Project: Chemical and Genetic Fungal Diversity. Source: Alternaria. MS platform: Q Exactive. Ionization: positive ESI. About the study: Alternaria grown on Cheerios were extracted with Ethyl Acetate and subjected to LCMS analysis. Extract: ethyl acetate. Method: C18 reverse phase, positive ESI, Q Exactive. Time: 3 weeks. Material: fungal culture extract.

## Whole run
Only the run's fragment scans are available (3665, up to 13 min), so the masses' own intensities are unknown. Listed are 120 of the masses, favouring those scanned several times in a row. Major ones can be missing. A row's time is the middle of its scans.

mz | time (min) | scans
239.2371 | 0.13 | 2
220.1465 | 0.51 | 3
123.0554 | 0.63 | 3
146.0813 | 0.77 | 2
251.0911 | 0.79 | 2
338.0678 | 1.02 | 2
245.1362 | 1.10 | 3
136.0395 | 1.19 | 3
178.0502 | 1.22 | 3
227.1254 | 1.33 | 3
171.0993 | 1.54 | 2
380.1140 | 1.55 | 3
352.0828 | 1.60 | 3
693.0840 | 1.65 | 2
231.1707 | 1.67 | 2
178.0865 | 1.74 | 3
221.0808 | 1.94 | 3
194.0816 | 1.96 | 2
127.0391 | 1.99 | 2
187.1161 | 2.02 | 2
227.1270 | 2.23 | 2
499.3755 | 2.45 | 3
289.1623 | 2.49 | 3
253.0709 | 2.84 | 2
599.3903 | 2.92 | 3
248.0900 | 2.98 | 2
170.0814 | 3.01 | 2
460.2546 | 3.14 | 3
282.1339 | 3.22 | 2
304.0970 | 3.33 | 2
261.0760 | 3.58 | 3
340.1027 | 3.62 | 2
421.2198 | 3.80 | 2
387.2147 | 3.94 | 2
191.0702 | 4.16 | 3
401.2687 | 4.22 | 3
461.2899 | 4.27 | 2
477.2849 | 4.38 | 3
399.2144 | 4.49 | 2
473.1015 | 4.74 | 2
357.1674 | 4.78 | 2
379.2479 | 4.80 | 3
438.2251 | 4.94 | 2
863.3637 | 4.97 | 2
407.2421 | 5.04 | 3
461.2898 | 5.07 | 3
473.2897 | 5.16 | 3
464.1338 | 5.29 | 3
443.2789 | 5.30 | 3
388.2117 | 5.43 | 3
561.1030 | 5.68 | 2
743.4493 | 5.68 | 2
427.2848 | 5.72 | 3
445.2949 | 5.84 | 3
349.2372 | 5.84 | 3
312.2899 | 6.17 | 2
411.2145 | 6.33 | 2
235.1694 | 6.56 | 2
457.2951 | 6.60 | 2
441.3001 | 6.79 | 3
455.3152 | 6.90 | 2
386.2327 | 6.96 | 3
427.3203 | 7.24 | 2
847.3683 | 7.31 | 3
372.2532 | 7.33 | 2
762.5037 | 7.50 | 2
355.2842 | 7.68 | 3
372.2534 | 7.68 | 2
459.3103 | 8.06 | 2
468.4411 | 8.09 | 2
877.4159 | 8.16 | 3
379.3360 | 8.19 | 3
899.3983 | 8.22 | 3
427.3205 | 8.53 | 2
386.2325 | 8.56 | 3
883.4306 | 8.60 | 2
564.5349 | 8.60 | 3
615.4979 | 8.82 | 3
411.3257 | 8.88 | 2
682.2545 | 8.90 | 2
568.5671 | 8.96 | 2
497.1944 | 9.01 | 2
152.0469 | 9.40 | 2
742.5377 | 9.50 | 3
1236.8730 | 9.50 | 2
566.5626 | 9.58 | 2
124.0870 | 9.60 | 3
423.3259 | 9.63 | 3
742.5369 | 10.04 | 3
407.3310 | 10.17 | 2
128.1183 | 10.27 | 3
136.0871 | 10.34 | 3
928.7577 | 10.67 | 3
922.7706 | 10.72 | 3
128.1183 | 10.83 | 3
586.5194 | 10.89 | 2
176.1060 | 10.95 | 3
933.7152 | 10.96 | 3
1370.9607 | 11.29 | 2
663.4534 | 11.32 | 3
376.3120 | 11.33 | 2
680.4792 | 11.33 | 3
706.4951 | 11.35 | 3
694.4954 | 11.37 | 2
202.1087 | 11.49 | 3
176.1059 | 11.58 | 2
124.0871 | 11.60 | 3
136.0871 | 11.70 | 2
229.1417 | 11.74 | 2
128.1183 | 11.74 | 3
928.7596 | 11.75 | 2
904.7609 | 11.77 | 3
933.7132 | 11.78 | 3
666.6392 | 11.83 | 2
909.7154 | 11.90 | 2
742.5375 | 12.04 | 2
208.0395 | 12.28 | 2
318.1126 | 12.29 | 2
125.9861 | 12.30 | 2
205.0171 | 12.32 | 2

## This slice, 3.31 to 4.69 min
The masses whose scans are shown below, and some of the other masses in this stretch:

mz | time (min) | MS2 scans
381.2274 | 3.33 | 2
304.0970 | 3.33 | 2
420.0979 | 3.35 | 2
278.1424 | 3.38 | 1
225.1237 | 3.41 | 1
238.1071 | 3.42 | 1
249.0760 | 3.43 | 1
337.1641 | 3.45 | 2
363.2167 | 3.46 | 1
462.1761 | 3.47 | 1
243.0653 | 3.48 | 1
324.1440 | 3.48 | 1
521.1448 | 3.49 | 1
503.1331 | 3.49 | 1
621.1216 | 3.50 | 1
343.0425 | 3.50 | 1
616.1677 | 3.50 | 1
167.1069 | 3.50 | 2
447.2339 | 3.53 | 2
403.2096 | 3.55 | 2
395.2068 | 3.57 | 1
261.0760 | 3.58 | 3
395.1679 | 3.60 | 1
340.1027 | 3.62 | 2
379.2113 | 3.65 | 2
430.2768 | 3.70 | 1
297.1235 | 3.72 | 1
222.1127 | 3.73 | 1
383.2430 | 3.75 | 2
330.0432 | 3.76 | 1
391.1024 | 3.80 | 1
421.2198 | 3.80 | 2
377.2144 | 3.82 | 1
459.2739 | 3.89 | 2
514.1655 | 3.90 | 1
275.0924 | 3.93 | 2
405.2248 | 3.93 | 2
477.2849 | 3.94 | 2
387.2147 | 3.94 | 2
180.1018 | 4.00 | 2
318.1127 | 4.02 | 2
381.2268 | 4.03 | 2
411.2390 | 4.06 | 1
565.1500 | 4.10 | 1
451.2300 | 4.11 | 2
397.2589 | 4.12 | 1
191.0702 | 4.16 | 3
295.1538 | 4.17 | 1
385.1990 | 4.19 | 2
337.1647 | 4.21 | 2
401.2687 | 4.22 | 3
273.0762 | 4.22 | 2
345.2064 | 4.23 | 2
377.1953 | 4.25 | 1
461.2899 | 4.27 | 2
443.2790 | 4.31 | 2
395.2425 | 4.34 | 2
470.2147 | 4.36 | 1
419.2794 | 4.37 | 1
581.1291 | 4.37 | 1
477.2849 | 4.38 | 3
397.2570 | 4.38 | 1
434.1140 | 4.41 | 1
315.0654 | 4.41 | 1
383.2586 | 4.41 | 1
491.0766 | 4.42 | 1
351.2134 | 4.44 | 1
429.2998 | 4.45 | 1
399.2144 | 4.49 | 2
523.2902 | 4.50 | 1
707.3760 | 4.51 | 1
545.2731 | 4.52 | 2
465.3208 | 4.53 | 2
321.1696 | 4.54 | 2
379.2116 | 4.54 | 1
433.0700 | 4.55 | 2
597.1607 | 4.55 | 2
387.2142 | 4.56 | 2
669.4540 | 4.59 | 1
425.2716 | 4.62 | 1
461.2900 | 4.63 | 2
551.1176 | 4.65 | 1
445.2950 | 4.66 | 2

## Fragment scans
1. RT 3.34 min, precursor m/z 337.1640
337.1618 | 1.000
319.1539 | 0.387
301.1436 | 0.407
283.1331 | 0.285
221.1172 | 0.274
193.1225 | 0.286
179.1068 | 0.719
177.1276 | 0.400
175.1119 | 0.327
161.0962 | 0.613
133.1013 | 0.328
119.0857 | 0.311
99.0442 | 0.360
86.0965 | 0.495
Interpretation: Losses from the precursor: H2O to 319.1539, 2 H2O to 301.1436, 3 H2O to 283.1331, C6H10O5 to 175.1119. Small ions: 133.1013 C10H13+, 119.0857 C9H11+, 99.0442 C5H7O2+, 86.0965 C5H12N+. Commonly read as 86.0965 (leucine or isoleucine immonium), though other structures fit.

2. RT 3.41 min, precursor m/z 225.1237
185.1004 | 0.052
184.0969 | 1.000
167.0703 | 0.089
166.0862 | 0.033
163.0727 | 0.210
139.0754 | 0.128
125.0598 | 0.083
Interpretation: Tentative composition C11H17N2O3+.
Annotated peaks:
- 125.0598: C7H9O2+
- 139.0754: C8H11O2+ loss of C3H6N2O
- 167.0703: C9H11O3+ loss of C2H6N2
- 184.0969: C9H14NO3+ loss of C2H3N

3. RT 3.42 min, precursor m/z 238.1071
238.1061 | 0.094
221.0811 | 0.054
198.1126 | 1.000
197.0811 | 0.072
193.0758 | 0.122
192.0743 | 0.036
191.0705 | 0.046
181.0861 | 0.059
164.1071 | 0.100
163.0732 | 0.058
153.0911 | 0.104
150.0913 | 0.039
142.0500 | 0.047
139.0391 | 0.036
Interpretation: Tentative composition C12H16NO4+.
Annotated peaks:
- 142.0500: C6H8NO3+ loss of C6H8O
- 153.0911: C9H13O2+ loss of C3H3NO2
- 164.1071: C10H14NO+ loss of C2H2O3
- 181.0861: C10H13O3+ loss of C2H3NO
- 191.0705: C11H11O3+ loss of CH5NO
- 197.0811: C10H13O4+ loss of C2H3N
- 221.0811: C12H13O4+ loss of NH3
- 238.1061: C12H16NO4+ (precursor)

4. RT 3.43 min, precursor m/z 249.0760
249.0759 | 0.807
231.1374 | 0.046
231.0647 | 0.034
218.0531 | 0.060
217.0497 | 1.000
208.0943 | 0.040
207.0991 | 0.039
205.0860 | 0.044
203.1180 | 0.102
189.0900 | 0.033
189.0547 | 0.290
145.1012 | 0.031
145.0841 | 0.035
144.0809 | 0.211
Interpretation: Tentative composition C13H13O5+.
Annotated peaks:
- 189.0547: C11H9O3+ loss of C2H4O2
- 205.0860: C12H13O3+ loss of CO2
- 217.0497: C12H9O4+ loss of CH4O
- 249.0759: C13H13O5+ (precursor)

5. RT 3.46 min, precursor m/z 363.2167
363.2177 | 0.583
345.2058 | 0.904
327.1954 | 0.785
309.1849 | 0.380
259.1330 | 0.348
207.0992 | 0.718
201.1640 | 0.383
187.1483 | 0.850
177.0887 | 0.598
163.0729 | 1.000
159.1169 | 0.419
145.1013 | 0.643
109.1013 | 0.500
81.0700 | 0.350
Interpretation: Losses from the precursor: H2O to 345.2058, 2 H2O to 327.1954, 3 H2O to 309.1849, C6H10O5 to 201.1640. Small ions: 159.1169 C12H15+, 145.1013 C11H13+, 109.1013 C8H13+, 81.0700 C6H9+.

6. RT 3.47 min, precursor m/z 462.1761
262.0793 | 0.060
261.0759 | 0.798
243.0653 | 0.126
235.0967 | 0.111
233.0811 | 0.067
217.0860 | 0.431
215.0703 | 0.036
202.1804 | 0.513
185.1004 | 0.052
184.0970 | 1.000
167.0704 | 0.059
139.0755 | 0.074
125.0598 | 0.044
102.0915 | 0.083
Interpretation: Likely formula C23H27NO9 ([M+H]+, ion C23H28NO9+).
Annotated peaks:
- 102.0915: C5H12NO+
- 125.0598: C7H9O2+
- 139.0755: C8H11O2+
- 167.0704: C9H11O3+
- 184.0970: C9H14NO3+
- 217.0860: C13H13O3+
- 233.0811: C13H13O4+
- 235.0967: C13H15O4+
- 243.0653: C14H11O4+
- 261.0759: C14H13O5+

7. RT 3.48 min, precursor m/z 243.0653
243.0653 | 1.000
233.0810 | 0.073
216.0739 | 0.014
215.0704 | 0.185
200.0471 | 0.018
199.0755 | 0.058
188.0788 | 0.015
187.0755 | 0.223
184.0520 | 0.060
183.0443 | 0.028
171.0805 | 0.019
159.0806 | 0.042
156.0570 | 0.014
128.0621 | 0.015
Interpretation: Likely formula C14H10O4 ([M+H]+, ion C14H11O4+).
Annotated peaks:
- 159.0806: C11H11O+ loss of C3O3
- 171.0805: C12H11O+ loss of C2O3
- 183.0443: C12H7O2+ loss of C2H4O2
- 184.0520: C12H8O2+•
- 187.0755: C12H11O2+ loss of C2O2
- 199.0755: C13H11O2+ loss of CO2
- 215.0704: C13H11O3+ loss of CO
- 243.0653: C14H11O4+ (precursor)

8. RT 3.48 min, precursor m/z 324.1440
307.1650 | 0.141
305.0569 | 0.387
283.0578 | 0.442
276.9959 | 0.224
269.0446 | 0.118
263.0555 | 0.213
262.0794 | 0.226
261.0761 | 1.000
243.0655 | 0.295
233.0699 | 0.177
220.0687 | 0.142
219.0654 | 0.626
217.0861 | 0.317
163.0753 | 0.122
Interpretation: Tentative composition C16H22NO6+.
Annotated peaks:
- 163.0753: C10H11O2+
- 217.0861: C13H13O3+
- 219.0654: C12H11O4+
- 243.0655: C14H11O4+
- 261.0761: C14H13O5+

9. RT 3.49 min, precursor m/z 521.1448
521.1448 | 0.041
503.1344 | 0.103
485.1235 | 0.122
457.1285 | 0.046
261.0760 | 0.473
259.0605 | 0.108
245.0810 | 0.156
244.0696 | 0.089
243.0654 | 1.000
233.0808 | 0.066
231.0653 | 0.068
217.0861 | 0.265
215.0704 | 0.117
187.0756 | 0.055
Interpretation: Tentative composition C28H25O10+.
Annotated peaks:
- 187.0756: C12H11O2+
- 215.0704: C13H11O3+
- 217.0861: C13H13O3+
- 231.0653: C13H11O4+
- 233.0808: C13H13O4+
- 243.0654: C14H11O4+
- 245.0810: C14H13O4+
- 259.0605: C14H11O5+
- 261.0760: C14H13O5+
- 457.1285: C27H21O7+ loss of CH2O2 + H2O
- 485.1235: C28H21O8+ loss of 2 H2O
- 503.1344: C28H23O9+ loss of H2O
- 521.1448: C28H25O10+ (precursor)

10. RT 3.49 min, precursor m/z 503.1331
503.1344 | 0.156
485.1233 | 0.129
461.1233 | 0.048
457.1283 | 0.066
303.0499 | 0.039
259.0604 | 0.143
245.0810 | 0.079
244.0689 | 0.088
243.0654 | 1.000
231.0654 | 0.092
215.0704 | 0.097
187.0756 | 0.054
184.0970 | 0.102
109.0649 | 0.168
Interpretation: Likely formula C28H22O9 ([M+H]+, ion C28H23O9+).
Annotated peaks:
- 109.0649: C7H9O+
- 187.0756: C12H11O2+
- 215.0704: C13H11O3+
- 231.0654: C13H11O4+
- 243.0654: C14H11O4+
- 245.0810: C14H13O4+
- 259.0604: C14H11O5+
- 457.1283: C27H21O7+ loss of CH2O2
- 461.1233: C26H21O8+ loss of C2H2O
- 485.1233: C28H21O8+ loss of H2O
- 503.1344: C28H23O9+ (precursor)

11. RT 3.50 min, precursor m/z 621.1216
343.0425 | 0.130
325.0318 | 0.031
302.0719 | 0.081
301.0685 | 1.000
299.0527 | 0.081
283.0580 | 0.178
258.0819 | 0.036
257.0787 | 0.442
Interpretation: Tentative composition C29H26NaO14+. Another ion of the same compound would help confirm this.
Annotated peaks:
- 257.0787: C13H14NaO4+
- 283.0580: C14H12NaO5+
- 299.0527: C14H12NaO6+
- 301.0685: C14H14NaO6+
- 343.0425: C15H12NaO8+

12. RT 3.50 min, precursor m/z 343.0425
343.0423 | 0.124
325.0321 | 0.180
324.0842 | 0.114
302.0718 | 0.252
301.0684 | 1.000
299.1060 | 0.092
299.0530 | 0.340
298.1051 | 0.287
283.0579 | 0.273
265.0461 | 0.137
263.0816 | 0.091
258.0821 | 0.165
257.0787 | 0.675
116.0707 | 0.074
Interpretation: Likely formula C15H12O8 ([M+Na]+, ion C15H12NaO8+). Much of the strong signal is not assigned to this ion.

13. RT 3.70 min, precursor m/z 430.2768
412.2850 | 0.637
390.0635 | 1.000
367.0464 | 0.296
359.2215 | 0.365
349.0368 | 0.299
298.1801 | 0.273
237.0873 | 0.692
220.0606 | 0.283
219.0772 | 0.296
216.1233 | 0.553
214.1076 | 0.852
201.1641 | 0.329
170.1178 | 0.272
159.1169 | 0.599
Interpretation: Small ions: 170.1178 C9H16NO2+, 159.1169 C12H15+.

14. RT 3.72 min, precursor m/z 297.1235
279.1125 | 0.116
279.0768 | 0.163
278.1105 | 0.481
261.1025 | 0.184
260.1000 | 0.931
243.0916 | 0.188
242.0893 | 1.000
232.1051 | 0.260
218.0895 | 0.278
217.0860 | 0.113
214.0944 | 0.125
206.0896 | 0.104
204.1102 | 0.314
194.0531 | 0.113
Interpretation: Not annotated.

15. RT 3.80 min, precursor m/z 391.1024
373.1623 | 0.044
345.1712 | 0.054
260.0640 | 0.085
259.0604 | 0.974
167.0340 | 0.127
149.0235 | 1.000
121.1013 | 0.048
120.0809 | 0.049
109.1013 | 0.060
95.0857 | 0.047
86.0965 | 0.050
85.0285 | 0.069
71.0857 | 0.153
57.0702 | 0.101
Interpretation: Tentative composition C19H19O9+.
Annotated peaks:
- 57.0702: C4H9+
- 71.0857: C5H11+
- 85.0285: C4H5O2+
- 95.0857: C7H11+
- 109.1013: C8H13+
- 149.0235: C8H5O3+
- 167.0340: C8H7O4+
- 259.0604: C14H11O5+

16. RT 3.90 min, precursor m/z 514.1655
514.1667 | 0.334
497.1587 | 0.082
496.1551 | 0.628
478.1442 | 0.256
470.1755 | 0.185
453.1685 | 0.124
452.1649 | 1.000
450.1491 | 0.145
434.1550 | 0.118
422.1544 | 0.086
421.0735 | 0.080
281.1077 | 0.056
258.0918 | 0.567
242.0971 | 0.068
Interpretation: Formula only (level 4): ion C23H22F2N7O5+; adduct uncertain.
Annotated peaks:
- 421.0735: C21H11F2N4O4+
- 422.1544: C21H18F2N7O+ loss of C2H4O4
- 434.1550: C22H18F2N7O+ loss of CH4O4
- 450.1491: C22H18F2N7O2+ loss of CH2O2 + H2O
- 452.1649: C22H20F2N7O2+ loss of CH2O3
- 470.1755: C22H22F2N7O3+ loss of CO2
- 478.1442: C23H18F2N7O3+ loss of 2 H2O
- 496.1551: C23H20F2N7O4+ loss of H2O
- 514.1667: C23H22F2N7O5+ (precursor)

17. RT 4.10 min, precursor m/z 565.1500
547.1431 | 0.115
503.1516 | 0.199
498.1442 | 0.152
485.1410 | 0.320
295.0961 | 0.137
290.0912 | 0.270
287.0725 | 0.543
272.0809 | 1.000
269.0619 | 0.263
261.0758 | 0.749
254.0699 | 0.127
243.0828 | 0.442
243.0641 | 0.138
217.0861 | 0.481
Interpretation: Best formula C21H19F3N10O6 as [M+H]+; not identified further.
Annotated peaks:
- 503.1516: C20H18F3N10O3+ loss of CH2O3
- 547.1431: C21H18F3N10O5+ loss of H2O

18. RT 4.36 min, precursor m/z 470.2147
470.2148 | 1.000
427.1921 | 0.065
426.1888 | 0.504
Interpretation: Likely formula C24H33NO7 ([M+Na]+, ion C24H33NNaO7+).
Annotated peaks:
- 426.1888: C22H29NNaO6+ loss of C2H4O
- 470.2148: C24H33NNaO7+ (precursor)

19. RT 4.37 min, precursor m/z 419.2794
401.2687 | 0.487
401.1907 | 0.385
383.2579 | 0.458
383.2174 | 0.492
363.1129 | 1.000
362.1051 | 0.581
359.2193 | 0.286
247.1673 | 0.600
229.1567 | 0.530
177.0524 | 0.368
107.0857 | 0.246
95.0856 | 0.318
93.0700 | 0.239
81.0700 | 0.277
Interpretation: Likely formula C25H38O5 ([M+H]+, ion C25H39O5+).
Annotated peaks:
- 81.0700: C6H9+
- 93.0700: C7H9+
- 95.0856: C7H11+
- 107.0857: C8H11+
- 383.2579: C25H35O3+ loss of 2 H2O
- 401.2687: C25H37O4+ loss of H2O

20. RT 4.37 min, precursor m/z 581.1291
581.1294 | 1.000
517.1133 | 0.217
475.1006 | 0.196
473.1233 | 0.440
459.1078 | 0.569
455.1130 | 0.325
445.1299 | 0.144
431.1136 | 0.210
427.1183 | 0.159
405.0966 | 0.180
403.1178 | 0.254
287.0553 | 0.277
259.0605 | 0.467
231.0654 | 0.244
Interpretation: Likely formula C29H24O13 ([M+H]+, ion C29H25O13+).
Annotated peaks:
- 231.0654: C13H11O4+
- 259.0605: C14H11O5+
- 287.0553: C15H11O6+
- 403.1178: C24H19O6+
- 405.0966: C23H17O7+
- 427.1183: C26H19O6+
- 431.1136: C25H19O7+
- 445.1299: C26H21O7+
- 455.1130: C27H19O7+
- 459.1078: C26H19O8+
- 473.1233: C27H21O8+
- 517.1133: C28H21O10+ loss of CH2O2 + H2O
- 581.1294: C29H25O13+ (precursor)

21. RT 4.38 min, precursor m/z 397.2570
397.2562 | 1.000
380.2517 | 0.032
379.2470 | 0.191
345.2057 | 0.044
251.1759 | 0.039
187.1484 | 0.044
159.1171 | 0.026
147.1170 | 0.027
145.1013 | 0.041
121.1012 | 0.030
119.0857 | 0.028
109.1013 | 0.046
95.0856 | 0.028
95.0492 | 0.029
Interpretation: Likely formula C20H38O6 ([M+Na]+, ion C20H38NaO6+). This scan alone may not settle the call.
Annotated peaks:
- 95.0492: C6H7O+
- 95.0856: C7H11+
- 109.1013: C8H13+
- 119.0857: C9H11+
- 145.1013: C11H13+
- 147.1170: C11H15+
- 159.1171: C12H15+
- 187.1484: C14H19+
- 379.2470: C20H36NaO5+ loss of H2O
- 397.2562: C20H38NaO6+ (precursor)

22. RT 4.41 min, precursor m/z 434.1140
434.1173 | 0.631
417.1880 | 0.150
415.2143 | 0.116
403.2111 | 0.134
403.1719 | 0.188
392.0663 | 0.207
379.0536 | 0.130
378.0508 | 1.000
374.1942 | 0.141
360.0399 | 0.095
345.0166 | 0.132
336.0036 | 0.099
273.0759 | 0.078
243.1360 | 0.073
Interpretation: Losses from the precursor: C3H6 to 392.0663, C4H8 to 378.0508.

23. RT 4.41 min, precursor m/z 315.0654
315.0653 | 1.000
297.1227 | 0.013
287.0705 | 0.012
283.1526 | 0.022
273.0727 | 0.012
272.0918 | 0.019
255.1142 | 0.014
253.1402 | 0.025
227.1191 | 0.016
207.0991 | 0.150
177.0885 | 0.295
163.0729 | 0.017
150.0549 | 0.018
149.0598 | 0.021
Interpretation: Tentative composition C20H11O4+. Another ion of the same compound would help confirm this.

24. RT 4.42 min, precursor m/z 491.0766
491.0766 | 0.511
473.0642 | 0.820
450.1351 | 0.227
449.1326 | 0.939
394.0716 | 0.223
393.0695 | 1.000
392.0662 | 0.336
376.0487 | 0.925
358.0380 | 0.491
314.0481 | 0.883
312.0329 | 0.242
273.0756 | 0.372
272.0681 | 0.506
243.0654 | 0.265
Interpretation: No annotation.

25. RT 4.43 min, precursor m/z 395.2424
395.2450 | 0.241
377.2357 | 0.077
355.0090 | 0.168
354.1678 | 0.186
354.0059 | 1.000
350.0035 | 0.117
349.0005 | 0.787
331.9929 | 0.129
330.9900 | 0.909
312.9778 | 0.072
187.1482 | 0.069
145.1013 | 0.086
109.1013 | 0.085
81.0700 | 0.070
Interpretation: Ion formula C22H35O6+; adduct and structure open. This scan alone may not settle the call. Much of the strong signal is not assigned to this ion.

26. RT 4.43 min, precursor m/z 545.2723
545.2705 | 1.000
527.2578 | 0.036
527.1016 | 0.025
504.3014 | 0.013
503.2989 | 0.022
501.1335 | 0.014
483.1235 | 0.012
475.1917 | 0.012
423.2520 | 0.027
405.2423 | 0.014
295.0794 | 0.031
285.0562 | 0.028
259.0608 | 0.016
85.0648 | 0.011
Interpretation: Small ions: 85.0648 C5H9O+.

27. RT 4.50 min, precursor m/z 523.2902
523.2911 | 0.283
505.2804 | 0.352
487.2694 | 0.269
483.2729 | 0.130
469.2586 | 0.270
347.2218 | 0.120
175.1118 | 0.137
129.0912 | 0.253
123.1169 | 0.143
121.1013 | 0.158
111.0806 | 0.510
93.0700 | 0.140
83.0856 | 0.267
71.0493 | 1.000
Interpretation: Ion formula C28H43O9+; adduct and structure open.
Annotated peaks:
- 71.0493: C4H7O+
- 83.0856: C6H11+
- 93.0700: C7H9+
- 111.0806: C7H11O+
- 123.1169: C9H15+
- 129.0912: C7H13O2+
- 175.1118: C12H15O+
- 347.2218: C21H31O4+
- 469.2586: C28H37O6+ loss of 3 H2O
- 487.2694: C28H39O7+ loss of 2 H2O
- 505.2804: C28H41O8+ loss of H2O
- 523.2911: C28H43O9+ (precursor)

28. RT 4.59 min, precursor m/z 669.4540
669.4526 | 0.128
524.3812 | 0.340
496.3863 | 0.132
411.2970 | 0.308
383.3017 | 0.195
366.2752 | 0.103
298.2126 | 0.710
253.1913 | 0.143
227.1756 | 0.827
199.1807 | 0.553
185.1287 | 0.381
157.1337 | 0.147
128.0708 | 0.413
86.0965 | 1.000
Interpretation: Likely formula C33H60N6O8 ([M+H]+, ion C33H61N6O8+).
Annotated peaks:
- 86.0965: C5H12N+
- 128.0708: C6H10NO2+
- 157.1337: C8H17N2O+
- 185.1287: C9H17N2O2+
- 199.1807: C11H23N2O+
- 227.1756: C12H23N2O2+
- 253.1913: C14H25N2O2+
- 298.2126: C15H28N3O3+
- 366.2752: C20H36N3O3+
- 383.3017: C20H39N4O3+
- 524.3812: C27H50N5O5+
- 669.4526: C33H61N6O8+ (precursor)

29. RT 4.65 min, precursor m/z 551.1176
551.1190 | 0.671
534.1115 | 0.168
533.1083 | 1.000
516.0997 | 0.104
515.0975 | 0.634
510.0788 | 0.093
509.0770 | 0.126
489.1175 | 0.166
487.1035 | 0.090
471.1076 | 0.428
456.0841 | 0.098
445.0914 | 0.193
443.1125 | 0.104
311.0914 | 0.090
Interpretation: Ion formula C28H23O12+; adduct and structure open.
Annotated peaks:
- 311.0914: C18H15O5+
- 443.1125: C26H19O7+
- 445.0914: C25H17O8+
- 471.1076: C27H19O8+ loss of CH4O4
- 487.1035: C27H19O9+ loss of CH2O2 + H2O
- 489.1175: C27H21O9+ loss of CH2O3
- 515.0975: C28H19O10+ loss of 2 H2O
- 533.1083: C28H21O11+ loss of H2O
- 551.1190: C28H23O12+ (precursor)

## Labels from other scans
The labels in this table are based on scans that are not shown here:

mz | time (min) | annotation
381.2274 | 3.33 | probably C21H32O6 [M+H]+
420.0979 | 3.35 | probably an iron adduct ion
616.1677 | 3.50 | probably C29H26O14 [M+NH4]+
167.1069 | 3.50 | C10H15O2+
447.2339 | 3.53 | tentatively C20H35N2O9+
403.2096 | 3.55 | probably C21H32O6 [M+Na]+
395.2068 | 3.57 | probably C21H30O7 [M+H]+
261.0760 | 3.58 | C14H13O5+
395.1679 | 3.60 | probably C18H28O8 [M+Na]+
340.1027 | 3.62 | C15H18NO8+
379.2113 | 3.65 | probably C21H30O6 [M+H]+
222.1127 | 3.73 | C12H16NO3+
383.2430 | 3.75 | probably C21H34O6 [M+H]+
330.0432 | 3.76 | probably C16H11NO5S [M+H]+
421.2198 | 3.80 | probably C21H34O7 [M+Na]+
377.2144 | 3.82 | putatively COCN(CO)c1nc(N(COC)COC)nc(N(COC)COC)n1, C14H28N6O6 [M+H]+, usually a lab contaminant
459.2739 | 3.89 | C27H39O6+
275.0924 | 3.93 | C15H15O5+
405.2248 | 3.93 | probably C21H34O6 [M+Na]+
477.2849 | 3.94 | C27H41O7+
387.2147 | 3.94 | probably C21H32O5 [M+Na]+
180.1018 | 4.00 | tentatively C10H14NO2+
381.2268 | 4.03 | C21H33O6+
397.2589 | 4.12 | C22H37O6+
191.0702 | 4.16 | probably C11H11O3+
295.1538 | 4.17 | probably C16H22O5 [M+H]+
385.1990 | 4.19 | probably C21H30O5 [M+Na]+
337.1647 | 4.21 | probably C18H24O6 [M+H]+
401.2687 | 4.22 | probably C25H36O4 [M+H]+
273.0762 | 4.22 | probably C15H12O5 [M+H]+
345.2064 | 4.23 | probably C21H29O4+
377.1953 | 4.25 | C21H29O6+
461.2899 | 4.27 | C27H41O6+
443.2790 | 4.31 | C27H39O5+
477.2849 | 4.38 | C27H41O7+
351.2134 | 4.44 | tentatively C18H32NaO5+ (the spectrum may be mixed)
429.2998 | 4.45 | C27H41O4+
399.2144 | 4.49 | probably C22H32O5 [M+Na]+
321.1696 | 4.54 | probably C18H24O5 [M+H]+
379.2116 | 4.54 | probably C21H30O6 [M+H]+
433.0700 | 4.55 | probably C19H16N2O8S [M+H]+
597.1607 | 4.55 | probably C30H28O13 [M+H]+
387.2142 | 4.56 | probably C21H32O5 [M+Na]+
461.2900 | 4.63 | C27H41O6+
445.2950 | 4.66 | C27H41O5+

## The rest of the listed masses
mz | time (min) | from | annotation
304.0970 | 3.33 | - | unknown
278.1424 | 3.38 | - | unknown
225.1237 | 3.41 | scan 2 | tentatively C11H17N2O3+
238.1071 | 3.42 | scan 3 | tentatively C12H16NO4+
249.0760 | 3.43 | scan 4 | tentatively C13H13O5+
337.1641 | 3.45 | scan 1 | unknown
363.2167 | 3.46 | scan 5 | unknown
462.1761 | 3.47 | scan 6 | probably C23H27NO9 [M+H]+
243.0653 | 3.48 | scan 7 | probably C14H10O4 [M+H]+
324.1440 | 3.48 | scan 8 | tentatively C16H22NO6+
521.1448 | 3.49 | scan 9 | tentatively C28H25O10+
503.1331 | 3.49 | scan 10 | probably C28H22O9 [M+H]+
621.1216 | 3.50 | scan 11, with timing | probably [M+Na]+ of the molecule that gives 616.1677 (C29H26O14)
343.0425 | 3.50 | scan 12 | probably C15H12O8 [M+Na]+ (the spectrum may be mixed)
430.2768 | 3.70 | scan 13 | unknown
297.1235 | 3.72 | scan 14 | unknown
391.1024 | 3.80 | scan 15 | tentatively C19H19O9+
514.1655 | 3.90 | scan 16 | C23H22F2N7O5+
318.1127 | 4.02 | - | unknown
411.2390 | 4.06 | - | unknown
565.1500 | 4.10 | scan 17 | probably C21H19F3N10O6 [M+H]+
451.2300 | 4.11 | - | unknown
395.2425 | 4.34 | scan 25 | probably C22H35O6+ (the spectrum may be mixed)
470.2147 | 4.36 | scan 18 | probably C24H33NO7 [M+Na]+
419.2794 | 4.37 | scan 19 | probably C25H38O5 [M+H]+
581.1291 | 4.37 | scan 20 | probably C29H24O13 [M+H]+
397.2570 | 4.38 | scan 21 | probably C20H38O6 [M+Na]+
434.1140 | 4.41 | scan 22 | unknown
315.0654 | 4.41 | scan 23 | tentatively C20H11O4+
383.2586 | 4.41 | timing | probably [M+H-2H2O]+ of the molecule that gives 419.2794 (C25H38O5)
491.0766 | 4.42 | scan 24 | unknown
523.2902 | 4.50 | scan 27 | C28H43O9+
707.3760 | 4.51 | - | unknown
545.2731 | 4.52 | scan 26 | unknown
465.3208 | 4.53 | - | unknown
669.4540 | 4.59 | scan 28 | probably C33H60N6O8 [M+H]+
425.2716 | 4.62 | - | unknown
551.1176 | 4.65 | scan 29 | C28H23O12+

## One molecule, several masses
- At 3.50 min, 2 masses probably come from one molecule, C29H26O14: 616.1677 [M+NH4]+ and 621.1216 [M+Na]+.
- At 4.37 min, 2 masses probably come from one molecule, C25H38O5: 419.2794 [M+H]+ and 383.2586 [M+H-2H2O]+.